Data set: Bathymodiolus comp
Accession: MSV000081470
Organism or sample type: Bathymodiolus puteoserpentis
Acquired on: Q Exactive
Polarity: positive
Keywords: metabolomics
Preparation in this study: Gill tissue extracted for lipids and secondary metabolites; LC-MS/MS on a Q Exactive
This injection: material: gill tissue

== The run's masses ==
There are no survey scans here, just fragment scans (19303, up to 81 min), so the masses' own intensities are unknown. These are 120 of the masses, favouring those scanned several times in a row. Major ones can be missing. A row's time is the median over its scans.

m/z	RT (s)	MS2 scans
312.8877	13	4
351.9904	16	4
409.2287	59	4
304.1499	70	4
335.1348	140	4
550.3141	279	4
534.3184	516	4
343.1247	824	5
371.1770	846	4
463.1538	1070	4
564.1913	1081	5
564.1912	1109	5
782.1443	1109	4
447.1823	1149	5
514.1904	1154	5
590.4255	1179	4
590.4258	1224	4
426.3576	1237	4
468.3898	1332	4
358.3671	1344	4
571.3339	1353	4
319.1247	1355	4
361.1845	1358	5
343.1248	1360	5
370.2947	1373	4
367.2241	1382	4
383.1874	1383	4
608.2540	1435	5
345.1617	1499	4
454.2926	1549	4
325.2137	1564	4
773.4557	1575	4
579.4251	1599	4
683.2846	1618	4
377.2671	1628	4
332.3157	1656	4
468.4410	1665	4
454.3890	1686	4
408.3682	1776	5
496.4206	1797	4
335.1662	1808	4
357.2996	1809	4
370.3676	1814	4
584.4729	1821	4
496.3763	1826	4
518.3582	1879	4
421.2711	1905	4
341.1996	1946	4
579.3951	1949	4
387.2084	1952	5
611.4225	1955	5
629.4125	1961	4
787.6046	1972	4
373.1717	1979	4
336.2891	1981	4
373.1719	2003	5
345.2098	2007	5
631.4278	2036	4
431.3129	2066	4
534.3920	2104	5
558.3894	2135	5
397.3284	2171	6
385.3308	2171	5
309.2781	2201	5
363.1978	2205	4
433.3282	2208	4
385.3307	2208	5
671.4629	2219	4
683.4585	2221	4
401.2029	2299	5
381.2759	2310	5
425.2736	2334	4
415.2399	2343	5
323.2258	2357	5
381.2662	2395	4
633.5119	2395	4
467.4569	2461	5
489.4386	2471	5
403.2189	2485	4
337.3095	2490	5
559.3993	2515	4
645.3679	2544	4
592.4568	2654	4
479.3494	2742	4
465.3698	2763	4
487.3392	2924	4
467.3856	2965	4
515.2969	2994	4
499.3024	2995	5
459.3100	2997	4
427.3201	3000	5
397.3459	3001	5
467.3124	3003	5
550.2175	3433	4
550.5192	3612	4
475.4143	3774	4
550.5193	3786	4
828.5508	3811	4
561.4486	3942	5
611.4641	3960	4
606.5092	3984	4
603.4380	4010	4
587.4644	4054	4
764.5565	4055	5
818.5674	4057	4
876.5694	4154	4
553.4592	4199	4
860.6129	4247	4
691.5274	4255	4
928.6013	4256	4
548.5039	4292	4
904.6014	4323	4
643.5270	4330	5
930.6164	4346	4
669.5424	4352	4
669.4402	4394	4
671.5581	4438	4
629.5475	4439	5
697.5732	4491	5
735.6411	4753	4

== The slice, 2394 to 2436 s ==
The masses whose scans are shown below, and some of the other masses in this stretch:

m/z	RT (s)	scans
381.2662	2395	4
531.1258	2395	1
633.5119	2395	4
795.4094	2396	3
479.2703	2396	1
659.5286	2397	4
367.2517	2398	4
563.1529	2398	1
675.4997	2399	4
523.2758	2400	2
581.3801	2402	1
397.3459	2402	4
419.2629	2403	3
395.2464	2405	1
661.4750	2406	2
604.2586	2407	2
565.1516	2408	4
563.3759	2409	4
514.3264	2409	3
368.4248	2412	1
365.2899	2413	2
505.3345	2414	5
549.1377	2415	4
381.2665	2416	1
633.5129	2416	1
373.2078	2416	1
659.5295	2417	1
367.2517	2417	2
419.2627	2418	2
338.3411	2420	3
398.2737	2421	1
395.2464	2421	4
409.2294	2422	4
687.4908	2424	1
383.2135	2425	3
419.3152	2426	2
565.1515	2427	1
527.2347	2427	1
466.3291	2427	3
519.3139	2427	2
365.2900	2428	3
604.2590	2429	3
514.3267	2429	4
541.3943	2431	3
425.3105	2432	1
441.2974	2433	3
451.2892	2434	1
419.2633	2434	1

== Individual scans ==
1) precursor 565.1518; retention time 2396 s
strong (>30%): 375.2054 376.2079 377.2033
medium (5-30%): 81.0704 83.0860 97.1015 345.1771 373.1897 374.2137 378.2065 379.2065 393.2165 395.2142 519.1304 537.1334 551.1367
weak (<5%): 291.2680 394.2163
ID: Fragments with one fitting formula: 97.1015 C7H13+, 83.0860 C6H11+, 81.0704 C6H9+.

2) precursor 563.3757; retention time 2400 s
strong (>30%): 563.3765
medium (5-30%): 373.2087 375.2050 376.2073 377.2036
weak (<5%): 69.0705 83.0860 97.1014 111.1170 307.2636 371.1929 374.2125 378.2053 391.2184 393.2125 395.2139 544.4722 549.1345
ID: Composition C27H56NaO10+; not identified further. This ion alone may not settle the call.

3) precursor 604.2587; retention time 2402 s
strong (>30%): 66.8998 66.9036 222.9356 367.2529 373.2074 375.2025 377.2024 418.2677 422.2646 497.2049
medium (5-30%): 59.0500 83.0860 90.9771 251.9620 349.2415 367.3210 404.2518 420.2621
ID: Fragments with one fitting formula: 83.0860 C6H11+.

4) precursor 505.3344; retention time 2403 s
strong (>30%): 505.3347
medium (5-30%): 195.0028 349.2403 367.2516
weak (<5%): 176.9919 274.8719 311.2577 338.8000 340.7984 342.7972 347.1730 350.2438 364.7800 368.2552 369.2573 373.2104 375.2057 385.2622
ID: Composition C24H50NaO9+; not identified further. This ion alone may not settle the call.

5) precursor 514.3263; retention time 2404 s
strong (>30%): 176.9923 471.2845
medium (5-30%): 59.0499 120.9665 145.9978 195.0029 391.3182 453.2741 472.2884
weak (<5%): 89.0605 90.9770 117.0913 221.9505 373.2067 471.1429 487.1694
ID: Likely the lipid LPE O-20:2 (C25H50NO6P, [M+Na]+). Estimated probability 0.70.
Peak formulas, by exact mass: 59.0499 C3H7O+ | 145.9978 C2H6NNaO3P+ | 176.9923 C3H7NaO5P+ | 195.0029 C3H9NaO6P+ | 391.3182 C23H44NaO3+ | 453.2741 C23H43NaO5P+ loss of C2H7NO | 471.2845 C23H45NaO6P+ loss of C2H5N

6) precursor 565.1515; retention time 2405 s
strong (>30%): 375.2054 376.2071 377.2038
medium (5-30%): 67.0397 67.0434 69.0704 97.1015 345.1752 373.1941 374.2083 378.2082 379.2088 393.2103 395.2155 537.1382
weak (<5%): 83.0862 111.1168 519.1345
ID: Fragments with one fitting formula: 97.1015 C7H13+, 69.0704 C5H9+.

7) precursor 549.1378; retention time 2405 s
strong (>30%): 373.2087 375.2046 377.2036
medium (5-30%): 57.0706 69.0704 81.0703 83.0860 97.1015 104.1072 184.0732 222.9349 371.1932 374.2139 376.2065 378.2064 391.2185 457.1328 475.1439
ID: Fragments with one fitting formula: 104.1072 C5H14NO+, 97.1015 C7H13+, 83.0860 C6H11+, 81.0703 C6H9+, 69.0704 C5H9+, 57.0706 C4H9+.

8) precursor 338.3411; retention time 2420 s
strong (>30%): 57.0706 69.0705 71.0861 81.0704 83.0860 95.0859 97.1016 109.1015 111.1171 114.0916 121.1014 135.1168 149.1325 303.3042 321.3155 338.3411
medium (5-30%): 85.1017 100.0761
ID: Composition C22H44NO+; not identified further. Estimated probability 1.00.
Peak formulas, by exact mass: 57.0706 C4H9+ | 69.0705 C5H9+ | 71.0861 C5H11+ | 81.0704 C6H9+ | 83.0860 C6H11+ | 85.1017 C6H13+ | 95.0859 C7H11+ | 97.1016 C7H13+ | 100.0761 C5H10NO+ | 109.1015 C8H13+ | 111.1171 C8H15+ | 114.0916 C6H12NO+ | 121.1014 C9H13+ | 135.1168 C10H15+ | 149.1325 C11H17+ | 321.3155 C22H41O+ loss of NH3 | 338.3411 C22H44NO+ precursor

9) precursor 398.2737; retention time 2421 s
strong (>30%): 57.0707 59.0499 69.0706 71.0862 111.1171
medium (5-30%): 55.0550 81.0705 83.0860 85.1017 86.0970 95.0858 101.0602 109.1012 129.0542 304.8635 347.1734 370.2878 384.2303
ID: Fragments with one fitting formula: 111.1171 C8H15+, 109.1012 C8H13+, 101.0602 C5H9O2+, 95.0858 C7H11+, 86.0970 C5H12N+, 85.1017 C6H13+, 83.0860 C6H11+, 81.0705 C6H9+, 71.0862 C5H11+, 69.0706 C5H9+. Commonly read as 86.0970 (leucine or isoleucine immonium), though other structures fit.

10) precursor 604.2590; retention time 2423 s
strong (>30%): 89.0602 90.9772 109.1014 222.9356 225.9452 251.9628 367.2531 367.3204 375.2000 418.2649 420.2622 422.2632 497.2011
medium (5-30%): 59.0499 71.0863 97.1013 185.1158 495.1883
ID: Fragments with one fitting formula: 109.1014 C8H13+, 97.1013 C7H13+, 89.0602 C4H9O2+. Commonly read as 89.0602 (polyethylene glycol unit), though other structures fit.

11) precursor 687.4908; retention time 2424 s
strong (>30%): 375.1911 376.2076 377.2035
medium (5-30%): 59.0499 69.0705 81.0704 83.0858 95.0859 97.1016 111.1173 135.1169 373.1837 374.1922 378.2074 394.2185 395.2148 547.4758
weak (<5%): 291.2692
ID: Formula only (level 4): C37H63FN8OS, [M+H]+.
Peak formulas, by exact mass: 59.0499 C3H7O+ | 69.0705 C5H9+ | 81.0704 C6H9+ | 83.0858 C6H11+ | 95.0859 C7H11+ | 97.1016 C7H13+ | 111.1173 C8H15+ | 135.1169 C10H15+ | 373.1837 C23H22FN4+ | 394.2185 C18H29FN7S+ | 395.2148 C17H28FN8S+

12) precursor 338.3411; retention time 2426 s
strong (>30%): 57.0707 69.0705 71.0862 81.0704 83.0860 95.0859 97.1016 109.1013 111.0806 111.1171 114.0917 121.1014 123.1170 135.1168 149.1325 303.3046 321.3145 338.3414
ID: Lipid FA 22:1 amide (C22H43NO, [M+H]+), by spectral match. Double-bond position and branching are not determined.
Peak formulas, by exact mass: 57.0707 C4H9+ | 69.0705 C5H9+ | 71.0862 C5H11+ | 81.0704 C6H9+ | 83.0860 C6H11+ | 95.0859 C7H11+ | 97.1016 C7H13+ | 109.1013 C8H13+ | 111.0806 C7H11O+ | 111.1171 C8H15+ | 114.0917 C6H12NO+ | 121.1014 C9H13+ | 123.1170 C9H15+ | 135.1168 C10H15+ | 149.1325 C11H17+ | 303.3046 C22H39+ loss of H2O + NH3 | 338.3414 C22H44NO+ precursor

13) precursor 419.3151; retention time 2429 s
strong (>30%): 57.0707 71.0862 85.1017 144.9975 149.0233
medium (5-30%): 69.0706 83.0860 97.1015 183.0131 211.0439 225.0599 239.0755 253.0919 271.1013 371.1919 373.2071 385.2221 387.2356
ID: Ion C26H43O4+, likely [M+H]+ of C26H42O4; structure open. Estimated probability 0.90. Likely class: Benzene and substituted derivatives.
Peak formulas, by exact mass: 57.0707 C4H9+ | 69.0706 C5H9+ | 71.0862 C5H11+ | 83.0860 C6H11+ | 85.1017 C6H13+ | 97.1015 C7H13+ | 149.0233 C8H5O3+
Structure candidates for C26H42O4 [M+H]+, most likely first: Maxacalcitol, C=C1C(=CC=C2CCCC3(C)C2CCC3C(C)OCCC(C)(C)O)CC(O)CC1O, p=0.35 | Diisononyl phthalate, CC(C)CCCCCCOC(=O)c1ccccc1C(=O)OCCCCCCC(C)C, p=0.08 | Octyl decyl phthalate, CCCCCCCCCCOC(=O)c1ccccc1C(=O)OCCCCCCCC, p=0.05 | bis(4,5,5-trimethylhexyl) benzene-1,2-dicarboxylate, CC(CCCOC(=O)c1ccccc1C(=O)OCCCC(C)C(C)(C)C)C(C)(C)C, p=0.03 | bis(4,5-dimethylheptyl) benzene-1,2-dicarboxylate, CCC(C)C(C)CCCOC(=O)c1ccccc1C(=O)OCCCC(C)C(C)CC, p=0.03 | not listed, p=0.46

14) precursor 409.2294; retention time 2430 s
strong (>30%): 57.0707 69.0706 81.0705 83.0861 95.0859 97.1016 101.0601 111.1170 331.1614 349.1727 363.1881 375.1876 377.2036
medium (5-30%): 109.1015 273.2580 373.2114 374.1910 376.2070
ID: Ranked ion formulas (unconfirmed): C16H33N4O8+ 0.09. Neutral losses: CH4O to 377.2036, C2H6O to 363.1881. Fragments with one fitting formula: 111.1170 C8H15+, 109.1015 C8H13+, 101.0601 C5H9O2+, 97.1016 C7H13+, 95.0859 C7H11+, 83.0861 C6H11+, 81.0705 C6H9+, 69.0706 C5H9+.

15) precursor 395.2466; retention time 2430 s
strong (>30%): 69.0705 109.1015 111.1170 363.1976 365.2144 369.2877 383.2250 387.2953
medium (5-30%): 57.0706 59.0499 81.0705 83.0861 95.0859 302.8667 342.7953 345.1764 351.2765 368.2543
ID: Fragments with one fitting formula: 111.1170 C8H15+, 109.1015 C8H13+, 95.0859 C7H11+, 83.0861 C6H11+, 81.0705 C6H9+, 69.0705 C5H9+.

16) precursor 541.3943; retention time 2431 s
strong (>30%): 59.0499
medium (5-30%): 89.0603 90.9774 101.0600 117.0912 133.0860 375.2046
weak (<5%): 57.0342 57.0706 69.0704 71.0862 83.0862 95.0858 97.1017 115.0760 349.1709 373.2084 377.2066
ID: [M+H]+ of C27H56O10; best candidate, uncertain: PPG (9), CC(O)COC(C)COC(C)COC(C)COC(C)COC(C)COC(C)COC(C)COC(C)CO. Estimated probability 0.61.
Peak formulas, by exact mass: 59.0499 C3H7O+ | 89.0603 C4H9O2+ | 101.0600 C5H9O2+ | 117.0912 C6H13O2+ | 133.0860 C6H13O3+
Structure candidates for C27H56O10 [M+H]+, most likely first: PPG (9), CC(O)COC(C)COC(C)COC(C)COC(C)COC(C)COC(C)COC(C)COC(C)CO, p=0.61 | not listed, p=0.39

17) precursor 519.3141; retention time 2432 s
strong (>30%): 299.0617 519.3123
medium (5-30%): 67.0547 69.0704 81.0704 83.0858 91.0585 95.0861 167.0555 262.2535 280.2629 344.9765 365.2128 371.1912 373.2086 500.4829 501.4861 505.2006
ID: Reads as siloxane background ion. A better scan would help confirm this. Estimated probability 0.93.

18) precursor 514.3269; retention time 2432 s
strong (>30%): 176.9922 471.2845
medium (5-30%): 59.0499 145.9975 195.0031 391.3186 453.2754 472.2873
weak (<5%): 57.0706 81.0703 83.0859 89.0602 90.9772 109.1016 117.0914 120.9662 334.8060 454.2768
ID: Likely the lipid LPE O-20:2 (C25H50NO6P, [M+Na]+). Estimated probability 0.70.
Peak formulas, by exact mass: 59.0499 C3H7O+ | 145.9975 C2H6NNaO3P+ | 176.9922 C3H7NaO5P+ | 195.0031 C3H9NaO6P+ | 391.3186 C23H44NaO3+ | 453.2754 C23H43NaO5P+ loss of C2H7NO | 471.2845 C23H45NaO6P+ loss of C2H5N

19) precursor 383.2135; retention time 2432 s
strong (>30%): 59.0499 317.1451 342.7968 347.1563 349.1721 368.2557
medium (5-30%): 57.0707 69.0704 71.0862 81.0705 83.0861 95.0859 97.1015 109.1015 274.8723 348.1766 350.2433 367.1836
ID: Neutral losses: H2O + NH3 to 348.1766. Fragments with one fitting formula: 109.1015 C8H13+, 97.1015 C7H13+, 95.0859 C7H11+, 83.0861 C6H11+, 81.0705 C6H9+, 71.0862 C5H11+, 69.0704 C5H9+.

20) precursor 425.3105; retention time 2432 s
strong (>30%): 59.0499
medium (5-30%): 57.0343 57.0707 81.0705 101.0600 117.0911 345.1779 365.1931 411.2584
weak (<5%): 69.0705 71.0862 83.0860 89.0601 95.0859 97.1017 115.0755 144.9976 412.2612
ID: Likely PPG (7), CC(O)COC(C)COC(C)COC(C)COC(C)COC(C)COC(C)CO or a close isomer (C21H44O8, [M+H]+). Estimated probability 0.85. Likely class: Organooxygen compounds.
Peak formulas, by exact mass: 57.0343 C3H5O+ | 57.0707 C4H9+ | 59.0499 C3H7O+ | 69.0705 C5H9+ | 71.0862 C5H11+ | 81.0705 C6H9+ | 83.0860 C6H11+ | 95.0859 C7H11+ | 101.0600 C5H9O2+ | 117.0911 C6H13O2+
Structure candidates for C21H44O8 [M+H]+, most likely first: PPG (7), CC(O)COC(C)COC(C)COC(C)COC(C)COC(C)COC(C)CO, p=0.33 | CC(O)COCC(C)OCC(C)OCC(C)OCC(C)OCC(C)OCC(C)O, p=0.06 | not listed, p=0.61

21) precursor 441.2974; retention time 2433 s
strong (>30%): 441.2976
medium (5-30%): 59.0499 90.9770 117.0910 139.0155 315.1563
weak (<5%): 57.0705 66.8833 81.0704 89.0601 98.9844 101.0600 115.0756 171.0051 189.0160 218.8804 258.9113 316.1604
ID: Best ion formula, uncertain: C26H42NaO4+. Estimated probability 0.79.
Peak formulas, by exact mass: 57.0705 C4H9+ | 59.0499 C3H7O+ | 81.0704 C6H9+ | 101.0600 C5H9O2+ | 115.0756 C6H11O2+ | 117.0910 C6H13O2+ | 189.0160 C8H6NaO4+ | 441.2976 C26H42NaO4+ precursor

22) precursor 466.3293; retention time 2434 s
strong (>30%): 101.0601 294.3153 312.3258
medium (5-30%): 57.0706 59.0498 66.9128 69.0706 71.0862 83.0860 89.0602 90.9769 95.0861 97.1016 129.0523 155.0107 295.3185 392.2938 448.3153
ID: Composition C23H49NO6P+; not identified further.

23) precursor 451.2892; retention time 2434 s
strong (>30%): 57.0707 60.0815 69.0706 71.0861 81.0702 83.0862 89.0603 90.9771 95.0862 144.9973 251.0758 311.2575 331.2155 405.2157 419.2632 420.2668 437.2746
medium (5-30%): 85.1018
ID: Fragments with one fitting formula: 95.0862 C7H11+, 89.0603 C4H9O2+, 85.1018 C6H13+, 83.0862 C6H11+, 81.0702 C6H9+, 71.0861 C5H11+, 69.0706 C5H9+, 60.0815 C3H10N+. Commonly read as 89.0603 (polyethylene glycol unit), though other structures fit.

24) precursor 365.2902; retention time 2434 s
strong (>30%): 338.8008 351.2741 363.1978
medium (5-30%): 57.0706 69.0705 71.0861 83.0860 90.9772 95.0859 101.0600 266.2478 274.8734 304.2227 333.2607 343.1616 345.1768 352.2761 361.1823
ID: Fragments with one fitting formula: 101.0600 C5H9O2+, 95.0859 C7H11+, 83.0860 C6H11+, 71.0861 C5H11+, 69.0705 C5H9+.

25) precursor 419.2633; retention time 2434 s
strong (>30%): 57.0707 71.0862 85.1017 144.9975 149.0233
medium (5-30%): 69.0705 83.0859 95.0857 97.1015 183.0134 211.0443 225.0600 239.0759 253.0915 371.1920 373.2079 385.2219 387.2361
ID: Fragments with one fitting formula: 149.0233 C8H5O3+, 97.1015 C7H13+, 95.0857 C7H11+, 85.1017 C6H13+, 83.0859 C6H11+, 71.0862 C5H11+, 69.0705 C5H9+. Commonly read as 149.0233 (phthalate), though other structures fit.

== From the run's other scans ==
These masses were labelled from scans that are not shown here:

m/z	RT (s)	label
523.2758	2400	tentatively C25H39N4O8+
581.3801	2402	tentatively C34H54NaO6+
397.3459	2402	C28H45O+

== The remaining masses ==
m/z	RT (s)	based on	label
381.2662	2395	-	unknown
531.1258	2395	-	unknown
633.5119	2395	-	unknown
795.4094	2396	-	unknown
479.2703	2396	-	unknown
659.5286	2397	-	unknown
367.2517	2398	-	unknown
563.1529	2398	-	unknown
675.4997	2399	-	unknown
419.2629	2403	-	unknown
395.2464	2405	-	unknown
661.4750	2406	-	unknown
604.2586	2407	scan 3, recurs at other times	unknown (perhaps background, or a peak's tail)
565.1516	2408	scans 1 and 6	unknown
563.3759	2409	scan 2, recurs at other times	probably C27H56NaO10+ (perhaps background, or a peak's tail)
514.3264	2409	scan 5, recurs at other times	likely LPE O-20:2, C25H50NO6P [M+Na]+ (perhaps background, or a peak's tail)
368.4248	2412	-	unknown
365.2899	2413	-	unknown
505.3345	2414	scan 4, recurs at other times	probably C24H50NaO9+ (perhaps background, or a peak's tail)
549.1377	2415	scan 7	unknown
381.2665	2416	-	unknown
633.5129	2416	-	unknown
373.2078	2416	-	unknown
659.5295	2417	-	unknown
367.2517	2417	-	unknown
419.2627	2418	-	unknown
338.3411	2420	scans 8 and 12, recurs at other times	putatively FA 22:1 amide, C22H43NO [M+H]+, usually a lab contaminant (perhaps background, or a peak's tail)
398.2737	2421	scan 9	unknown
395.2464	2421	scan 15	unknown
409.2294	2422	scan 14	unknown
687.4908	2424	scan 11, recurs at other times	probably C37H63FN8OS [M+H]+ (perhaps background, or a peak's tail)
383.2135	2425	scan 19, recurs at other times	unknown (perhaps background, or a peak's tail)
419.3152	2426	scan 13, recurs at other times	probably C26H42O4 [M+H]+ (perhaps background, or a peak's tail)
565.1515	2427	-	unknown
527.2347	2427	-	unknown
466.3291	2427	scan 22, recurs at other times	probably C23H49NO6P+ (perhaps background, or a peak's tail)
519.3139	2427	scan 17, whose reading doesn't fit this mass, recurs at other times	unknown (perhaps background, or a peak's tail)
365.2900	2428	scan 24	unknown
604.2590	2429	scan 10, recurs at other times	unknown (perhaps background, or a peak's tail)
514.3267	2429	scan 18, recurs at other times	likely LPE O-20:2, C25H50NO6P [M+Na]+ (perhaps background, or a peak's tail)
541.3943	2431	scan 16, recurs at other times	tentatively PPG (9), C27H56O10 [M+H]+, usually a lab contaminant (perhaps background, or a peak's tail)
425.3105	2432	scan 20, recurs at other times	likely PPG (7) or an isomer, C21H44O8 [M+H]+, usually a lab contaminant (perhaps background, or a peak's tail)
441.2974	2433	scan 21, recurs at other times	tentatively C26H42NaO4+ (perhaps background, or a peak's tail)
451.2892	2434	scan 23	unknown
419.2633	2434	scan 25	unknown